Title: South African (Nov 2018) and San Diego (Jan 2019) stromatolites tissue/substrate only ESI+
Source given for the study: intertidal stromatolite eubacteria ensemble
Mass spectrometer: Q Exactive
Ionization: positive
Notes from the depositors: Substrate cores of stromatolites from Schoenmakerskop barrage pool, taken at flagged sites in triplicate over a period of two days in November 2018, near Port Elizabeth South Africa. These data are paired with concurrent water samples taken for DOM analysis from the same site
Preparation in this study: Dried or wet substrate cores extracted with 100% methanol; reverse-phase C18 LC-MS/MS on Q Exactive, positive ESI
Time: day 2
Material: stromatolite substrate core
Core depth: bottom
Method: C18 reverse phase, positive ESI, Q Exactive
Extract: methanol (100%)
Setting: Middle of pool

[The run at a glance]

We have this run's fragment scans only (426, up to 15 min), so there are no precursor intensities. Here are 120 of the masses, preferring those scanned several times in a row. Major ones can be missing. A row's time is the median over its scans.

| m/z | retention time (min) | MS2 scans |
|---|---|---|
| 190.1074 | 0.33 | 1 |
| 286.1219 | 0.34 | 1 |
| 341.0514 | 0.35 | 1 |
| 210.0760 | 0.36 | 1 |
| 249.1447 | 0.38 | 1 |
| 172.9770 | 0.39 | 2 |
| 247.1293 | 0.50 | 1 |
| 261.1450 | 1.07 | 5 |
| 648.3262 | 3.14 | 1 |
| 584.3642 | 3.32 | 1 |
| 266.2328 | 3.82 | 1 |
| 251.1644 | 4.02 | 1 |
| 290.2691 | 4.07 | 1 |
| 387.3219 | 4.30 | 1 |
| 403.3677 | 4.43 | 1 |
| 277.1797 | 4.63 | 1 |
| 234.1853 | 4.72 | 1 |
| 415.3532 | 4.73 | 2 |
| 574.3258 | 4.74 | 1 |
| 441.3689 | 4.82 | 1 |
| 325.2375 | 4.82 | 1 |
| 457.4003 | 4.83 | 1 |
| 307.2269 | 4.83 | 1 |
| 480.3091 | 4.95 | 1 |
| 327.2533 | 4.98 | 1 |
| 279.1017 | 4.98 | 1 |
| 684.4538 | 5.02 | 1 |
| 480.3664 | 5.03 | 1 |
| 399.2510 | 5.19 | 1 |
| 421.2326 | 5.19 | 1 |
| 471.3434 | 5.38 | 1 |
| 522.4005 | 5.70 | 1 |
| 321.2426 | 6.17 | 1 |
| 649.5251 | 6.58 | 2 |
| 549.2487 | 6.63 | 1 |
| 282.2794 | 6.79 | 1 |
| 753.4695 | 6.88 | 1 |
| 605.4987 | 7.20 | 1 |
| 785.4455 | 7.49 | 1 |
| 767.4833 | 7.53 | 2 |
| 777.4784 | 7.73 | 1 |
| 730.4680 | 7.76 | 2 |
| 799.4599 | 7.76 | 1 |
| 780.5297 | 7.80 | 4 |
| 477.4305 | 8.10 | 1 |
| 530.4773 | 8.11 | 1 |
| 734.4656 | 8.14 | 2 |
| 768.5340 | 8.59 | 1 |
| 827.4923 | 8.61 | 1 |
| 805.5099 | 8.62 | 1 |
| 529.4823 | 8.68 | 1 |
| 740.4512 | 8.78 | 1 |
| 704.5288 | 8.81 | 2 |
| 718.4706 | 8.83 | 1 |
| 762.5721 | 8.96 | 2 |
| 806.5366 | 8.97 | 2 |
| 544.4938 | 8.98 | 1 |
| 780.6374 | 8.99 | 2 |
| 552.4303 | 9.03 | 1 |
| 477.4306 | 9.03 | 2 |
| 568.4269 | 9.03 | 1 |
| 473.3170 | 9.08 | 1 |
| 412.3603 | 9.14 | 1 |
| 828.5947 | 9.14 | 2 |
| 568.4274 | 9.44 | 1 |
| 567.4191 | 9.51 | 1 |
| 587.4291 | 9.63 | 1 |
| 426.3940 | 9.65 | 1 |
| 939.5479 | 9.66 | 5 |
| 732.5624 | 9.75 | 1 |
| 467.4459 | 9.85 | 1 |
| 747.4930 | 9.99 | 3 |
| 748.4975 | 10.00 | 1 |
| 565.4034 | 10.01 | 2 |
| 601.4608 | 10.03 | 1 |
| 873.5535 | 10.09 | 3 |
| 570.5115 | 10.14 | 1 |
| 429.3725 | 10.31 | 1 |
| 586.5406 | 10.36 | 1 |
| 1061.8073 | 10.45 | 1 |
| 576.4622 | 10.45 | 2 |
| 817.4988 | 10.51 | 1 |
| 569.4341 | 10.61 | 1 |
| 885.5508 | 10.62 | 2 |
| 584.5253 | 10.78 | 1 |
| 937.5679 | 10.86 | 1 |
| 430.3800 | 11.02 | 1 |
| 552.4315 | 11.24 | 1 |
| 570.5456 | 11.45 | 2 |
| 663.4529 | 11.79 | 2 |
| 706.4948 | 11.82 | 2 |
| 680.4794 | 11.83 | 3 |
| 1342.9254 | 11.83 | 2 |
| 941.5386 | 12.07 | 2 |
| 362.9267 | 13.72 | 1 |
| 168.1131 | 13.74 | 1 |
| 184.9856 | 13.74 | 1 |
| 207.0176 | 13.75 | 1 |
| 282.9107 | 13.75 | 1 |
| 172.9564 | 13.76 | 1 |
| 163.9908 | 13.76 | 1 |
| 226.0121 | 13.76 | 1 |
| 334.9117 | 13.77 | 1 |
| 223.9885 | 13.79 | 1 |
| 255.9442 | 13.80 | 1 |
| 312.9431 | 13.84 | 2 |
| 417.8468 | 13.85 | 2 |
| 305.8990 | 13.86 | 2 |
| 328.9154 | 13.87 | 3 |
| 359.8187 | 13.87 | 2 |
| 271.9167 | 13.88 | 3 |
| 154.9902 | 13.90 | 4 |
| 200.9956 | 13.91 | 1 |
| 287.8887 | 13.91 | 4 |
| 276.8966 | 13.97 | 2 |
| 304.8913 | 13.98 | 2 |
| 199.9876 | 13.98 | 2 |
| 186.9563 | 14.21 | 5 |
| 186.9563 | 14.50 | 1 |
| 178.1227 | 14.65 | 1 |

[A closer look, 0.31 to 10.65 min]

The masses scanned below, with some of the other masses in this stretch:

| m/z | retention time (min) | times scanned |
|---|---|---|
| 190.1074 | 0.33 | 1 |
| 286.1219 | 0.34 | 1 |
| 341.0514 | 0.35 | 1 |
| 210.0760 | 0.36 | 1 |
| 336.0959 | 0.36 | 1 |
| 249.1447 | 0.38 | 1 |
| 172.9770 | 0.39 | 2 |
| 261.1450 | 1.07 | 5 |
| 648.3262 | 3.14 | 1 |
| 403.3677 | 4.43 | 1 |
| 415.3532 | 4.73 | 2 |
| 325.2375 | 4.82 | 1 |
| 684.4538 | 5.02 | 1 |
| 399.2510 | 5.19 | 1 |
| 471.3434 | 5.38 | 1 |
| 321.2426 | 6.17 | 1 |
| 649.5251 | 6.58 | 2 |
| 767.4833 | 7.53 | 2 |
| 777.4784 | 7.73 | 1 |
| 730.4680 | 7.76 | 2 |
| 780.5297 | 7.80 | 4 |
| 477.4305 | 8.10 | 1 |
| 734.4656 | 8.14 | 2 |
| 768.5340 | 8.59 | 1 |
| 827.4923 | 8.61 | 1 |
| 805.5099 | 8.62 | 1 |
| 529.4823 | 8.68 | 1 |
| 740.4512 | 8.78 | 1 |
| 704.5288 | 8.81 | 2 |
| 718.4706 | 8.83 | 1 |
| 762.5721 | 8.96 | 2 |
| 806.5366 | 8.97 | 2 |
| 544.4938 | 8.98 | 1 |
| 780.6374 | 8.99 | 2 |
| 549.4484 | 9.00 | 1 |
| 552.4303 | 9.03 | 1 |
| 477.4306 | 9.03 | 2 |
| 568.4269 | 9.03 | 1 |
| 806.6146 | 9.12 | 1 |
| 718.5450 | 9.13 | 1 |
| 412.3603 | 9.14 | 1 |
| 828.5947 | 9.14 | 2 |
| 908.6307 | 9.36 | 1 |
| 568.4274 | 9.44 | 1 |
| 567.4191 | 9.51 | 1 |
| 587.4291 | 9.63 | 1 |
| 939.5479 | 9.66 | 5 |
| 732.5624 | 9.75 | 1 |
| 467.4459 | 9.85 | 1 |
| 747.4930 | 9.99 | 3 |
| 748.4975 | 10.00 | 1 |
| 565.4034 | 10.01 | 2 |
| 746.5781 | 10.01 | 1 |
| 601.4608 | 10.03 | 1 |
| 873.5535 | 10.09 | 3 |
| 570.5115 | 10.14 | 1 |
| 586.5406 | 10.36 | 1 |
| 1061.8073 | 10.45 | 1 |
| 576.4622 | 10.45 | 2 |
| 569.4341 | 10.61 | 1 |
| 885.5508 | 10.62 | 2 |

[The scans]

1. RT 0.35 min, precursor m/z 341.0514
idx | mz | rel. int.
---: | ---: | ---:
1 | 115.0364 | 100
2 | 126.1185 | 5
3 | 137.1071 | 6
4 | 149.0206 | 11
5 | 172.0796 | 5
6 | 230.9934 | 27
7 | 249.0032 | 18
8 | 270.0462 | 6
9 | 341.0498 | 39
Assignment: [M+Na]+ of C9H18O10S; a weak lead is O=S(=O)(O)CC1OC(OCC(O)CO)C(O)C(O)C1O or something close to it. (p = 0.70). Class: Glycerolipids.
Fragment ions:
  115.0364 = C3H8NaO3+
  249.0032 = C6H10NaO7S+ loss of C3H8O3
  341.0498 = C9H18NaO10S+ precursor

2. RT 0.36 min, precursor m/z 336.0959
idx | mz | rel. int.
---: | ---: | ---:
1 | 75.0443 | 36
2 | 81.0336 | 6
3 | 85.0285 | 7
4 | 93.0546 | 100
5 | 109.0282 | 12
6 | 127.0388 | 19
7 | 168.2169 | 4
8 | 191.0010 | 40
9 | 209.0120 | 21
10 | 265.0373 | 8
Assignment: Elutes with scan 1, and the two masses fit one molecule, C9H18O10S, as [M+Na]+ there and [M+NH4]+ here. [M+NH4]+ of C9H18O10S; a weak lead is O=S(=O)(O)CC1OC(OCC(O)CO)C(O)C(O)C1O or something close to it. (p = 0.68). Class: Glycerolipids.
Fragment ions:
  75.0443 = C3H7O2+
  81.0336 = C5H5O+
  85.0285 = C4H5O2+
  93.0546 = C3H9O3+
  109.0282 = C6H5O2+
  127.0388 = C6H7O3+
  191.0010 = C6H7O5S+
  209.0120 = C6H9O6S+
  265.0373 = C9H13O7S+

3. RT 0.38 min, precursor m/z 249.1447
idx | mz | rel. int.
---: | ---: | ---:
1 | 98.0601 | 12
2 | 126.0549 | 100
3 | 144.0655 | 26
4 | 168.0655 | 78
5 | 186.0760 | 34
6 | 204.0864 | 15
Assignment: Tentative composition C10H21N2O5+. (p = 0.81).
Fragment ions:
  98.0601 = C5H8NO+
  126.0549 = C6H8NO2+
  144.0655 = C6H10NO3+
  168.0655 = C8H10NO3+
  186.0760 = C8H12NO4+
  204.0864 = C8H14NO5+ loss of C2H7N

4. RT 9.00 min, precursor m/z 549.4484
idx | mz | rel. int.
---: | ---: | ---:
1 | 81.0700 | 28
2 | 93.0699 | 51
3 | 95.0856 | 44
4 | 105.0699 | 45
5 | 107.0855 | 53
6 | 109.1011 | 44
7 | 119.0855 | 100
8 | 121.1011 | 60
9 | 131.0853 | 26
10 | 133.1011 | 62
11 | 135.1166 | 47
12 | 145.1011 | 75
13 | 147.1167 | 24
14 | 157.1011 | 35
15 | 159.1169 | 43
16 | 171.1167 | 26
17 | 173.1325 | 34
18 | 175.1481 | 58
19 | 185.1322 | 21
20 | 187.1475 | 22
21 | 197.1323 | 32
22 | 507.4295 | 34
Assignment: C32H62NaO5+; most likely C32H62O5 as [M+Na]+. No structure assigned. Another ion of the same compound would help confirm this. (p = 0.75).
Fragment ions:
  81.0700 = C6H9+
  93.0699 = C7H9+
  95.0856 = C7H11+
  105.0699 = C8H9+
  107.0855 = C8H11+
  109.1011 = C8H13+
  119.0855 = C9H11+
  121.1011 = C9H13+
  131.0853 = C10H11+
  133.1011 = C10H13+
  135.1166 = C10H15+
  145.1011 = C11H13+
  147.1167 = C11H15+
  157.1011 = C12H13+
  159.1169 = C12H15+
  171.1167 = C13H15+
  173.1325 = C13H17+
  175.1481 = C13H19+
  185.1322 = C14H17+
  187.1475 = C14H19+
  197.1323 = C15H17+

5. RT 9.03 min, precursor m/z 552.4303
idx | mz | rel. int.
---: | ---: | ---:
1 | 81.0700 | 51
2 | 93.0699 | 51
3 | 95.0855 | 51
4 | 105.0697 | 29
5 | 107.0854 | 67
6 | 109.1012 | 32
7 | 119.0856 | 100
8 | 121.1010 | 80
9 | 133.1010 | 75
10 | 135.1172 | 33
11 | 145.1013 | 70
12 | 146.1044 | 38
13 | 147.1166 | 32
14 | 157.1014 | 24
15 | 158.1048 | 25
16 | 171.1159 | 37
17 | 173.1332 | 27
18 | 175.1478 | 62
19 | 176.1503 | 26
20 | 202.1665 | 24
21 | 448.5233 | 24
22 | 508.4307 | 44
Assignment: Low-mass fragments fit 173.1332 C13H17+, 171.1159 C13H15+, 157.1014 C12H13+, 147.1166 C11H15+, 145.1013 C11H13+, 135.1172 C10H15+, 133.1010 C10H13+, 121.1010 C9H13+, 119.0856 C9H11+, 109.1012 C8H13+, 107.0854 C8H11+, 105.0697 C8H9+, 95.0855 C7H11+, 93.0699 C7H9+, 81.0700 C6H9+.

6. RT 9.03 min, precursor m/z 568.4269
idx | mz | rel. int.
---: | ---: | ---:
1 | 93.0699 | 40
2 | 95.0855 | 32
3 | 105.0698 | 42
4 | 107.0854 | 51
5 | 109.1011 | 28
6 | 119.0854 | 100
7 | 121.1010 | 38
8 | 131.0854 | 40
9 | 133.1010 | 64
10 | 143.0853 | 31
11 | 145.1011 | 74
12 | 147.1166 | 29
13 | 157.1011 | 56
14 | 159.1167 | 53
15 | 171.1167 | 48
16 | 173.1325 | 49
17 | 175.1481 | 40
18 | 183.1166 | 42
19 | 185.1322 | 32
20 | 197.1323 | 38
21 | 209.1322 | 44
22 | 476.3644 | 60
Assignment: Ranked ion formulas (unconfirmed): C38H54N3O+, score 0.28. Low-mass fragments fit 173.1325 C13H17+, 171.1167 C13H15+, 159.1167 C12H15+, 157.1011 C12H13+, 147.1166 C11H15+, 145.1011 C11H13+, 143.0853 C11H11+, 133.1010 C10H13+, 131.0854 C10H11+, 121.1010 C9H13+, 119.0854 C9H11+, 109.1011 C8H13+, 107.0854 C8H11+, 105.0698 C8H9+, 95.0855 C7H11+, 93.0699 C7H9+.

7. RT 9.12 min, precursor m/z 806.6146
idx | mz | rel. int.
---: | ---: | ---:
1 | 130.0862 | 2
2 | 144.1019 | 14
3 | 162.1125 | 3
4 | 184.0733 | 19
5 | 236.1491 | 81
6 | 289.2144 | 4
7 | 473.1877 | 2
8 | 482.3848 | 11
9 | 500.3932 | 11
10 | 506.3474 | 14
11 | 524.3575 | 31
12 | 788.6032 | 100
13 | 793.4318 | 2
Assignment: Neutral losses: H2O to 788.6032. Low-mass fragments fit 144.1019 C7H14NO2+.

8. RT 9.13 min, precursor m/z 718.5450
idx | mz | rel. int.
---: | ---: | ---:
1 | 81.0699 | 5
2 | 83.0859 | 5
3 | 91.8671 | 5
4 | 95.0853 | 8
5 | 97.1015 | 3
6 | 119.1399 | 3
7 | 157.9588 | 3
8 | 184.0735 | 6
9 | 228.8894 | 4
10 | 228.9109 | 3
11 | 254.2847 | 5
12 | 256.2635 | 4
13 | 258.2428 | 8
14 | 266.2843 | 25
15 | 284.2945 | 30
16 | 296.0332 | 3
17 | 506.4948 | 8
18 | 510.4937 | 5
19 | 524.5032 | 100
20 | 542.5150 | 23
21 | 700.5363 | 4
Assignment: [M+H]+ of C39H75NO10; a weak lead is CCCCCCCCCCCCCCCC(O)C(COC1OC(C(=O)O)C(O)C(O)C1O)NC(=O)C(O)CCCCCCCCCCCCC or something close to it. (p = 0.53).
Fragment ions:
  81.0699 = C6H9+
  83.0859 = C6H11+
  95.0853 = C7H11+
  254.2847 = C17H36N+
  256.2635 = C16H34NO+
  258.2428 = C15H32NO2+
  266.2843 = C18H36N+
  284.2945 = C18H38NO+
  506.4948 = C33H64NO2+
  524.5032 = C33H66NO3+
  542.5150 = C33H68NO4+

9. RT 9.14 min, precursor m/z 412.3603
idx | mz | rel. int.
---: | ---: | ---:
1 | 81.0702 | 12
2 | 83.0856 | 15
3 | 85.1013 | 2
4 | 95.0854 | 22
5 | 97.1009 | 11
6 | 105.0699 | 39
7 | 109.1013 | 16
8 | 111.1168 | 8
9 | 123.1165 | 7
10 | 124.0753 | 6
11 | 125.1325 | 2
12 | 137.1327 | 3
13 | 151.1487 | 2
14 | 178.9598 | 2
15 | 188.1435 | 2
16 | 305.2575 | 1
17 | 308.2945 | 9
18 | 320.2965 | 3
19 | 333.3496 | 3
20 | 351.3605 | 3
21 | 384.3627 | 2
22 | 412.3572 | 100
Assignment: Ranked ion formulas (unconfirmed): C25H50NOS+, score 0.37. Low-mass fragments fit 151.1487 C11H19+, 137.1327 C10H17+, 125.1325 C9H17+, 123.1165 C9H15+, 111.1168 C8H15+, 109.1013 C8H13+, 105.0699 C8H9+, 97.1009 C7H13+, 95.0854 C7H11+, 85.1013 C6H13+, 83.0856 C6H11+, 81.0702 C6H9+.

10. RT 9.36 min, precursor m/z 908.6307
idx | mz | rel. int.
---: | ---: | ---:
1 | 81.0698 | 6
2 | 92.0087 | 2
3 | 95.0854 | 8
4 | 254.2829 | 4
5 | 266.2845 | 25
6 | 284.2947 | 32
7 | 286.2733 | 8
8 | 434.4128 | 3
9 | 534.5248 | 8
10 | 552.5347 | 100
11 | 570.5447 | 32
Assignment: Low-mass fragments fit 95.0854 C7H11+, 81.0698 C6H9+.

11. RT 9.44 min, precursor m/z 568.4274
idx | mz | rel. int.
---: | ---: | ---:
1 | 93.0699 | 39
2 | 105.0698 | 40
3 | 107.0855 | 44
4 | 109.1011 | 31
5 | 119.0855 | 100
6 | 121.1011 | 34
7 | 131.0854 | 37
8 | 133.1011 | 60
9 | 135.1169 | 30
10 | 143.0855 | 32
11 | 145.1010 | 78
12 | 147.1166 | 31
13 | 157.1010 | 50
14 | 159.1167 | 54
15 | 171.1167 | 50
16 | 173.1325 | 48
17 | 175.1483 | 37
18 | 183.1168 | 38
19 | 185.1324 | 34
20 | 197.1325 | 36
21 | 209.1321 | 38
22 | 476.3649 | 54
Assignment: Ranked ion formulas (unconfirmed): C36H59NO2P+, score 0.14. Low-mass fragments fit 173.1325 C13H17+, 171.1167 C13H15+, 159.1167 C12H15+, 157.1010 C12H13+, 147.1166 C11H15+, 145.1010 C11H13+, 143.0855 C11H11+, 135.1169 C10H15+, 133.1011 C10H13+, 131.0854 C10H11+, 121.1011 C9H13+, 119.0855 C9H11+, 109.1011 C8H13+, 107.0855 C8H11+, 105.0698 C8H9+, 93.0699 C7H9+.

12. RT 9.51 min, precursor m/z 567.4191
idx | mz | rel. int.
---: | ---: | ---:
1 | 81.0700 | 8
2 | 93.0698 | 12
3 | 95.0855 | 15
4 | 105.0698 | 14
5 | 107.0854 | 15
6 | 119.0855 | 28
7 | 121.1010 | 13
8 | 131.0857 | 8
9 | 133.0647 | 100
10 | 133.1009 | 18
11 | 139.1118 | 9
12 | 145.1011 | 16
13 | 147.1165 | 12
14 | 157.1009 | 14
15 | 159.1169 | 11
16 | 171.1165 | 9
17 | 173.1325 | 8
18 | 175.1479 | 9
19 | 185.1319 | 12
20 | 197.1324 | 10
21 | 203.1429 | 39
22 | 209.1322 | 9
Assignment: C40H55O2+; most likely C40H54O2 as [M+H]+. No structure assigned. (p = 0.94). Class: Prenol lipids.
Chance of each structure for C40H54O2 [M+H]+:
  3'-Hydroxyechinenone, CC(C=CC=C(C)C=CC1=C(C)CC(O)CC1(C)C)=CC=CC=C(C)C=CC=C(C)C=CC1=C(C)C(=O)CCC1(C)C, p=17%
  4'-hydroxyechinenone, CC(C=CC=C(C)C=CC1=C(C)C(=O)CCC1(C)C)=CC=CC=C(C)C=CC=C(C)C=CC1=C(C)C(O)CCC1(C)C, p=10%
  CC(C=CC=C(C)C=CC1=C(C)C(=O)CCC1(C)C)=CC=CC=C(C)C=CC=C(C)C=CC1=C(C)CCC(O)C1(C)C, p=4%
  something else, p=69%
Fragment ions:
  81.0700 = C6H9+
  93.0698 = C7H9+
  95.0855 = C7H11+
  105.0698 = C8H9+
  107.0854 = C8H11+
  119.0855 = C9H11+
  121.1010 = C9H13+
  131.0857 = C10H11+
  133.0647 = C9H9O+
  133.1009 = C10H13+
  139.1118 = C9H15O+
  145.1011 = C11H13+
  147.1165 = C11H15+
  157.1009 = C12H13+
  159.1169 = C12H15+
  171.1165 = C13H15+
  173.1325 = C13H17+
  175.1479 = C13H19+
  185.1319 = C14H17+
  197.1324 = C15H17+
  203.1429 = C14H19O+
  209.1322 = C16H17+

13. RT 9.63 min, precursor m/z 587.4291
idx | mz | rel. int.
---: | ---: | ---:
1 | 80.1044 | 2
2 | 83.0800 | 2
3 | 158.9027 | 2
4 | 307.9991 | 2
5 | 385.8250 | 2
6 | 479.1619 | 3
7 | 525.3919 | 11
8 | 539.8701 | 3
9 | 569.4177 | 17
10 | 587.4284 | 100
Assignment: Tentative composition C34H60NaO6+. (p = 0.51).
Fragment ions:
  569.4177 = C34H58NaO5+ loss of H2O
  587.4284 = C34H60NaO6+ precursor

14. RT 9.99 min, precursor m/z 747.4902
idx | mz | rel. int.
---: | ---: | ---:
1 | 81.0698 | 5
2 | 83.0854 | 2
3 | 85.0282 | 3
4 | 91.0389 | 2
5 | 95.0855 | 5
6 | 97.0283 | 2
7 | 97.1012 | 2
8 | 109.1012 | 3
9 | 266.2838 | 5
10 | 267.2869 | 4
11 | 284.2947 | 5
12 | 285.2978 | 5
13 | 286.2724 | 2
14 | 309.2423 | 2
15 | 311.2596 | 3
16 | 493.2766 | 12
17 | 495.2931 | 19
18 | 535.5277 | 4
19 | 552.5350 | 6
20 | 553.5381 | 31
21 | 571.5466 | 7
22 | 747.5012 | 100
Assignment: Low-mass fragments fit 109.1012 C8H13+, 97.1012 C7H13+, 97.0283 C5H5O2+, 95.0855 C7H11+, 91.0389 C3H7O3+, 85.0282 C4H5O2+, 83.0854 C6H11+, 81.0698 C6H9+.

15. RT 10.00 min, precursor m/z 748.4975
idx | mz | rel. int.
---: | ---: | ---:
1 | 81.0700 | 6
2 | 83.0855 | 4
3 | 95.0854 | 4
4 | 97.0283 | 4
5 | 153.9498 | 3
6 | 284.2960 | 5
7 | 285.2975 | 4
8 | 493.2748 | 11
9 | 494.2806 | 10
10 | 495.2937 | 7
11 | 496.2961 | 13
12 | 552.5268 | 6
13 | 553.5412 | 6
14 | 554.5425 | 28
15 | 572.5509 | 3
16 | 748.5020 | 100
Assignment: Low-mass fragments fit 97.0283 C5H5O2+, 95.0854 C7H11+, 83.0855 C6H11+, 81.0700 C6H9+.

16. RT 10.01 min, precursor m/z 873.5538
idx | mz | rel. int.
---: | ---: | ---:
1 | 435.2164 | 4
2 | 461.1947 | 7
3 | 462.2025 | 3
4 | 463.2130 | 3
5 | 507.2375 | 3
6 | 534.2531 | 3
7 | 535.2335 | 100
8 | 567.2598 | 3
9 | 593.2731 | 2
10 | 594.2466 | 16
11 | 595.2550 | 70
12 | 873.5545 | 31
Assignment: C54H73N4O6+; most likely C54H72N4O6 as [M+H]+. No structure assigned. (p = 0.83). Class: Tetrapyrroles and derivatives.
Fragment ions:
  535.2335 = C32H31N4O4+
  594.2466 = C34H34N4O6+•
  595.2550 = C34H35N4O6+
  873.5545 = C54H73N4O6+ precursor

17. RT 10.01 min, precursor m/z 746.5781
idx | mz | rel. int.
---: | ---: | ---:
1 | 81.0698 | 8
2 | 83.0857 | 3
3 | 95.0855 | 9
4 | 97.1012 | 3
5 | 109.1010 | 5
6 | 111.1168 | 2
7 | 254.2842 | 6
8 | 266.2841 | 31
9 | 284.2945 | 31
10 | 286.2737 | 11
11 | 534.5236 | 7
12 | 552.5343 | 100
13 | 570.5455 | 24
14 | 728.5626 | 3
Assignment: Ranked ion formulas (unconfirmed): C41H80NO10+, score 0.87. Top candidate: [M+H]+ of C41H79NO10. Under C41H80NO10+: assigned product ions: 570.5455 C35H72NO4+, 552.5343 C35H70NO3+, 534.5236 C35H68NO2+, 286.2737 C17H36NO2+, 284.2945 C18H38NO+, 266.2841 C18H36N+, 254.2842 C17H36N+, 109.1010 C8H13+, 95.0855 C7H11+, 81.0698 C6H9+. Neutral losses: C6H8O6 to 570.5455.

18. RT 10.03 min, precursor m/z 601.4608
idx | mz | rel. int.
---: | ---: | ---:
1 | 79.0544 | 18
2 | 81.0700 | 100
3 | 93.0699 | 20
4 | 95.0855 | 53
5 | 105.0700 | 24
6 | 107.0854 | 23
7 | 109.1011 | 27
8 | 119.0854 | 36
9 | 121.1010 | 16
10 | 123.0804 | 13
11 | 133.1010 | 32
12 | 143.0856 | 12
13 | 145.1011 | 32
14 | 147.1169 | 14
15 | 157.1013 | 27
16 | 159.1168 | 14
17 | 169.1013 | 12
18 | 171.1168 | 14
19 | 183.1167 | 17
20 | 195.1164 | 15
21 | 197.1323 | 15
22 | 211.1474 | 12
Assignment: Ranked ion formulas (unconfirmed): C41H61O3+, score 0.67; C34H66O6P+, score 0.18. Top candidate: [M+H]+ of C41H60O3. Under C41H61O3+: peaks explained: 211.1474 C16H19+, 197.1323 C15H17+, 195.1164 C15H15+, 183.1167 C14H15+, 171.1168 C13H15+, 169.1013 C13H13+, 159.1168 C12H15+, 157.1013 C12H13+, 147.1169 C11H15+, 145.1011 C11H13+, 143.0856 C11H11+, 133.1010 C10H13+, 123.0804 C8H11O+, 121.1010 C9H13+, 119.0854 C9H11+, 109.1011 C8H13+, 107.0854 C8H11+, 105.0700 C8H9+, 95.0855 C7H11+, 93.0699 C7H9+, 81.0700 C6H9+, 79.0544 C6H7+.

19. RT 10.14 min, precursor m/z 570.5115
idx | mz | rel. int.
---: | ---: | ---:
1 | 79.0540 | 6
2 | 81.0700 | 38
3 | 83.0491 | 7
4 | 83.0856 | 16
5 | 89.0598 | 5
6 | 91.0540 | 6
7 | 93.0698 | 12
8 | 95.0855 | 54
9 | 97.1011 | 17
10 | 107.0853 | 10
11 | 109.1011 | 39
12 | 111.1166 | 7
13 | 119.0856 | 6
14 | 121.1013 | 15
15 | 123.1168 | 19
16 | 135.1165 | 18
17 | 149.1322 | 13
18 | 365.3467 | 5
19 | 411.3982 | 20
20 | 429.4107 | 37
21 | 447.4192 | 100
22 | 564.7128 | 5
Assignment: Low-mass fragments fit 149.1322 C11H17+, 135.1165 C10H15+, 123.1168 C9H15+, 121.1013 C9H13+, 119.0856 C9H11+, 111.1166 C8H15+, 109.1011 C8H13+, 107.0853 C8H11+, 97.1011 C7H13+, 95.0855 C7H11+, 93.0698 C7H9+, 91.0540 C7H7+, 83.0856 C6H11+, 83.0491 C5H7O+, 81.0700 C6H9+, 79.0540 C6H7+.

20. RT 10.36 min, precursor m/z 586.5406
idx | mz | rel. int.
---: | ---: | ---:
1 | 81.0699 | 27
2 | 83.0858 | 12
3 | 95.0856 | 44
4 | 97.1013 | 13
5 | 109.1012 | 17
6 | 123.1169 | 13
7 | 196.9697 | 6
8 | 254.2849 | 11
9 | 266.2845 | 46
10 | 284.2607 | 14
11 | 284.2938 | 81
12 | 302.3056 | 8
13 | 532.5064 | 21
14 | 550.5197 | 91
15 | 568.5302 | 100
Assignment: C35H72NO5+; most likely C35H71NO5 as [M+H]+. No structure assigned. (p = 0.99). Class: Sphingolipids.
Fragment ions:
  81.0699 = C6H9+
  83.0858 = C6H11+
  95.0856 = C7H11+
  97.1013 = C7H13+
  109.1012 = C8H13+
  123.1169 = C9H15+
  254.2849 = C17H36N+
  266.2845 = C18H36N+
  284.2938 = C18H38NO+
  302.3056 = C18H40NO2+
  532.5064 = C35H66NO2+ loss of 3 H2O
  550.5197 = C35H68NO3+ loss of 2 H2O
  568.5302 = C35H70NO4+ loss of H2O

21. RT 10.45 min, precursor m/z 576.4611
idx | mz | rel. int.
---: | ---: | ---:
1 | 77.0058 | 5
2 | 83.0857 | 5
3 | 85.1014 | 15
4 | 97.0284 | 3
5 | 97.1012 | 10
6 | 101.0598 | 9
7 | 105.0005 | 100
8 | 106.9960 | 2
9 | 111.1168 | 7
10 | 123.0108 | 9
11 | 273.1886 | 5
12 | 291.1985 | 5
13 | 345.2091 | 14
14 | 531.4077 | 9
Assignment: Low-mass fragments fit 111.1168 C8H15+, 101.0598 C5H9O2+, 97.1012 C7H13+, 85.1014 C6H13+, 83.0857 C6H11+.

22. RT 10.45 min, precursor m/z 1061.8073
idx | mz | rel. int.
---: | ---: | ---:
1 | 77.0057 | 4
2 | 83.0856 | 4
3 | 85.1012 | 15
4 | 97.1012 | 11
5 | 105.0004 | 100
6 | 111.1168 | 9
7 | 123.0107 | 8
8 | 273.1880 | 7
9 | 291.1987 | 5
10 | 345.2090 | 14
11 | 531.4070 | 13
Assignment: Tentative composition C60H117O10S2+. (p = 0.58).
Fragment ions:
  77.0057 = C2H5OS+
  83.0856 = C6H11+
  85.1012 = C6H13+
  97.1012 = C7H13+
  105.0004 = C3H5O2S+
  111.1168 = C8H15+
  123.0107 = C3H7O3S+
  273.1880 = C15H29O2S+
  291.1987 = C15H31O3S+
  345.2090 = C18H33O4S+

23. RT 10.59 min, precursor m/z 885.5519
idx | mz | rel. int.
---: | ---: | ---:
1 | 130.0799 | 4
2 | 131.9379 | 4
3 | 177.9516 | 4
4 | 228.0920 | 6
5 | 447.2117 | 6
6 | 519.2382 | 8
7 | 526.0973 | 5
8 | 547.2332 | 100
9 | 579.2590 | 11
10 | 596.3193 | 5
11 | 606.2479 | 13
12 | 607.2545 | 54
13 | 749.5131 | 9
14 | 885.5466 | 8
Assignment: [M+H]+ of C55H72N4O6; a weak lead is Pheophytin-b, C=Cc1c(C)c2cc3nc(c4c5[nH]c(cc6nc(cc1[nH]2)C(C=O)=C6CC)c(C)c5C(=O)C4C(=O)OC)C(CCC(=O)OCC=C(C)CCCC(C)CCCC(C)CCCC(C)C)C3C or something close to it. (p = 0.64). Class: Tetrapyrroles and derivatives.
Fragment ions:
  447.2117 = C35H27+
  519.2382 = C32H31N4O3+
  547.2332 = C33H31N4O4+
  579.2590 = C34H35N4O5+
  606.2479 = C35H34N4O6+•
  607.2545 = C35H35N4O6+
  885.5466 = C55H73N4O6+ precursor

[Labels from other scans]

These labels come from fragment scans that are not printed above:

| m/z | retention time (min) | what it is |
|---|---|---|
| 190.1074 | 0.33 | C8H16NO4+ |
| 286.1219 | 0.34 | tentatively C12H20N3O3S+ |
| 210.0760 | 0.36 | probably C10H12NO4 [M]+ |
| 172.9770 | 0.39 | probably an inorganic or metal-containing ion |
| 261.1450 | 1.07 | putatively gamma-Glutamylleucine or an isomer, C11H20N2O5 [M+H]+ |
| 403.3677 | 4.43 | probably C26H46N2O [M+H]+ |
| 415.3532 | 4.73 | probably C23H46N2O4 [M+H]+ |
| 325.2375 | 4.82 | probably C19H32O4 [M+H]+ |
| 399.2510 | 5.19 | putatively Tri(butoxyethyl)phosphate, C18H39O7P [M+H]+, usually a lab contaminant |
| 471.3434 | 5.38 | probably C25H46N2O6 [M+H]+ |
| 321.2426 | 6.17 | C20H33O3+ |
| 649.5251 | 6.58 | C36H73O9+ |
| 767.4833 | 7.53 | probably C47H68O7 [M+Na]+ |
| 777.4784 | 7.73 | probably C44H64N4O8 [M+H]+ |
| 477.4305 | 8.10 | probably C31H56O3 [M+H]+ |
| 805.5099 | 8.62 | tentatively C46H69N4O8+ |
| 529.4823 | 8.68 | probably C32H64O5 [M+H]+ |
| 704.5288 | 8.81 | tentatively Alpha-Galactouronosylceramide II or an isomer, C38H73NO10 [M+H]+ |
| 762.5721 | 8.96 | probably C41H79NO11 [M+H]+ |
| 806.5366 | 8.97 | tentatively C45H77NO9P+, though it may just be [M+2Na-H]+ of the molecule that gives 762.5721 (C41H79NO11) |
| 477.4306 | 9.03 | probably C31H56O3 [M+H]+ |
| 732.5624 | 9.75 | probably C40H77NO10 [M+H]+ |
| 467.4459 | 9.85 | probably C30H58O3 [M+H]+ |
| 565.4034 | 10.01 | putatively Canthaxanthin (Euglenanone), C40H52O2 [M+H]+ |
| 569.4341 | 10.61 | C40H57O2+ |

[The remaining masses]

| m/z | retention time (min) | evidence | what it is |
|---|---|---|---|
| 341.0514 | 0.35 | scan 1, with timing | probably [M+Na]+ of the molecule that gives 336.0959 (tentatively O=S(=O)(O)CC1OC(OCC(O)CO)C(O)C(O)C1O or an isomer) |
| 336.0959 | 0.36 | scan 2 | tentatively O=S(=O)(O)CC1OC(OCC(O)CO)C(O)C(O)C1O or an isomer, C9H18O10S [M+NH4]+ |
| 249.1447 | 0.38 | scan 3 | tentatively C10H21N2O5+ |
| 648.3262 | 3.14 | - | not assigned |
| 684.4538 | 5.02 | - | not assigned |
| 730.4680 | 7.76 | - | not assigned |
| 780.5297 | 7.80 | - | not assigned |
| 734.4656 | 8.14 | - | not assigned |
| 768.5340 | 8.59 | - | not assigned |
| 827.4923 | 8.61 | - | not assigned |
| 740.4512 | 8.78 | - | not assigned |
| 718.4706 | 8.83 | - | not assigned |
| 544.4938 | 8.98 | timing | probably [M+NH4]+ of the molecule that gives 549.4484 (C32H62O5) |
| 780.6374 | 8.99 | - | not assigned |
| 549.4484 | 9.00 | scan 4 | probably C32H62O5 [M+Na]+ |
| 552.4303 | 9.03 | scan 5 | not assigned |
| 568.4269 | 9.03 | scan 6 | not assigned |
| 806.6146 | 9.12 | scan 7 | not assigned |
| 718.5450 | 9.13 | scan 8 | tentatively CCCCCCCCCCCCCCCC(O)C(COC1OC(C(=O)O)C(O)C(O)C1O)NC(=O)C(O)CCCCCCCCCCCCC or an isomer, C39H75NO10 [M+H]+ |
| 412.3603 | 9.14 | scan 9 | not assigned |
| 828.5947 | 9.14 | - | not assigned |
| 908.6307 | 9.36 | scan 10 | not assigned |
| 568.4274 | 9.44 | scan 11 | not assigned |
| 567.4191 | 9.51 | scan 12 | probably C40H54O2 [M+H]+ |
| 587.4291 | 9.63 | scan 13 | tentatively C34H60NaO6+ |
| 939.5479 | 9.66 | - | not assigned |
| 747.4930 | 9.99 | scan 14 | not assigned |
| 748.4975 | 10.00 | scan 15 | not assigned |
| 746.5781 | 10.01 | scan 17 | not assigned |
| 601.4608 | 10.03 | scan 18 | not assigned |
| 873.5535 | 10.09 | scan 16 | probably C54H72N4O6 [M+H]+ |
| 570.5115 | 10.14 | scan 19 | not assigned |
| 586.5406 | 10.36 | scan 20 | probably C35H71NO5 [M+H]+ |
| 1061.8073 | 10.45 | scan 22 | tentatively C60H117O10S2+ |
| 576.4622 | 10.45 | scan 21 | not assigned |
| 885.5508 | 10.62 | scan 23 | tentatively Pheophytin-b or an isomer, C55H72N4O6 [M+H]+ |

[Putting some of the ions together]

- At 0.36 min, 2 masses probably come from one molecule, tentatively O=S(=O)(O)CC1OC(OCC(O)CO)C(O)C(O)C1O or an isomer (C9H18O10S): 336.0959 [M+NH4]+ and 341.0514 [M+Na]+.
- At 9.00 min, 2 masses probably come from one molecule, C32H62O5: 549.4484 [M+Na]+ and 544.4938 [M+NH4]+.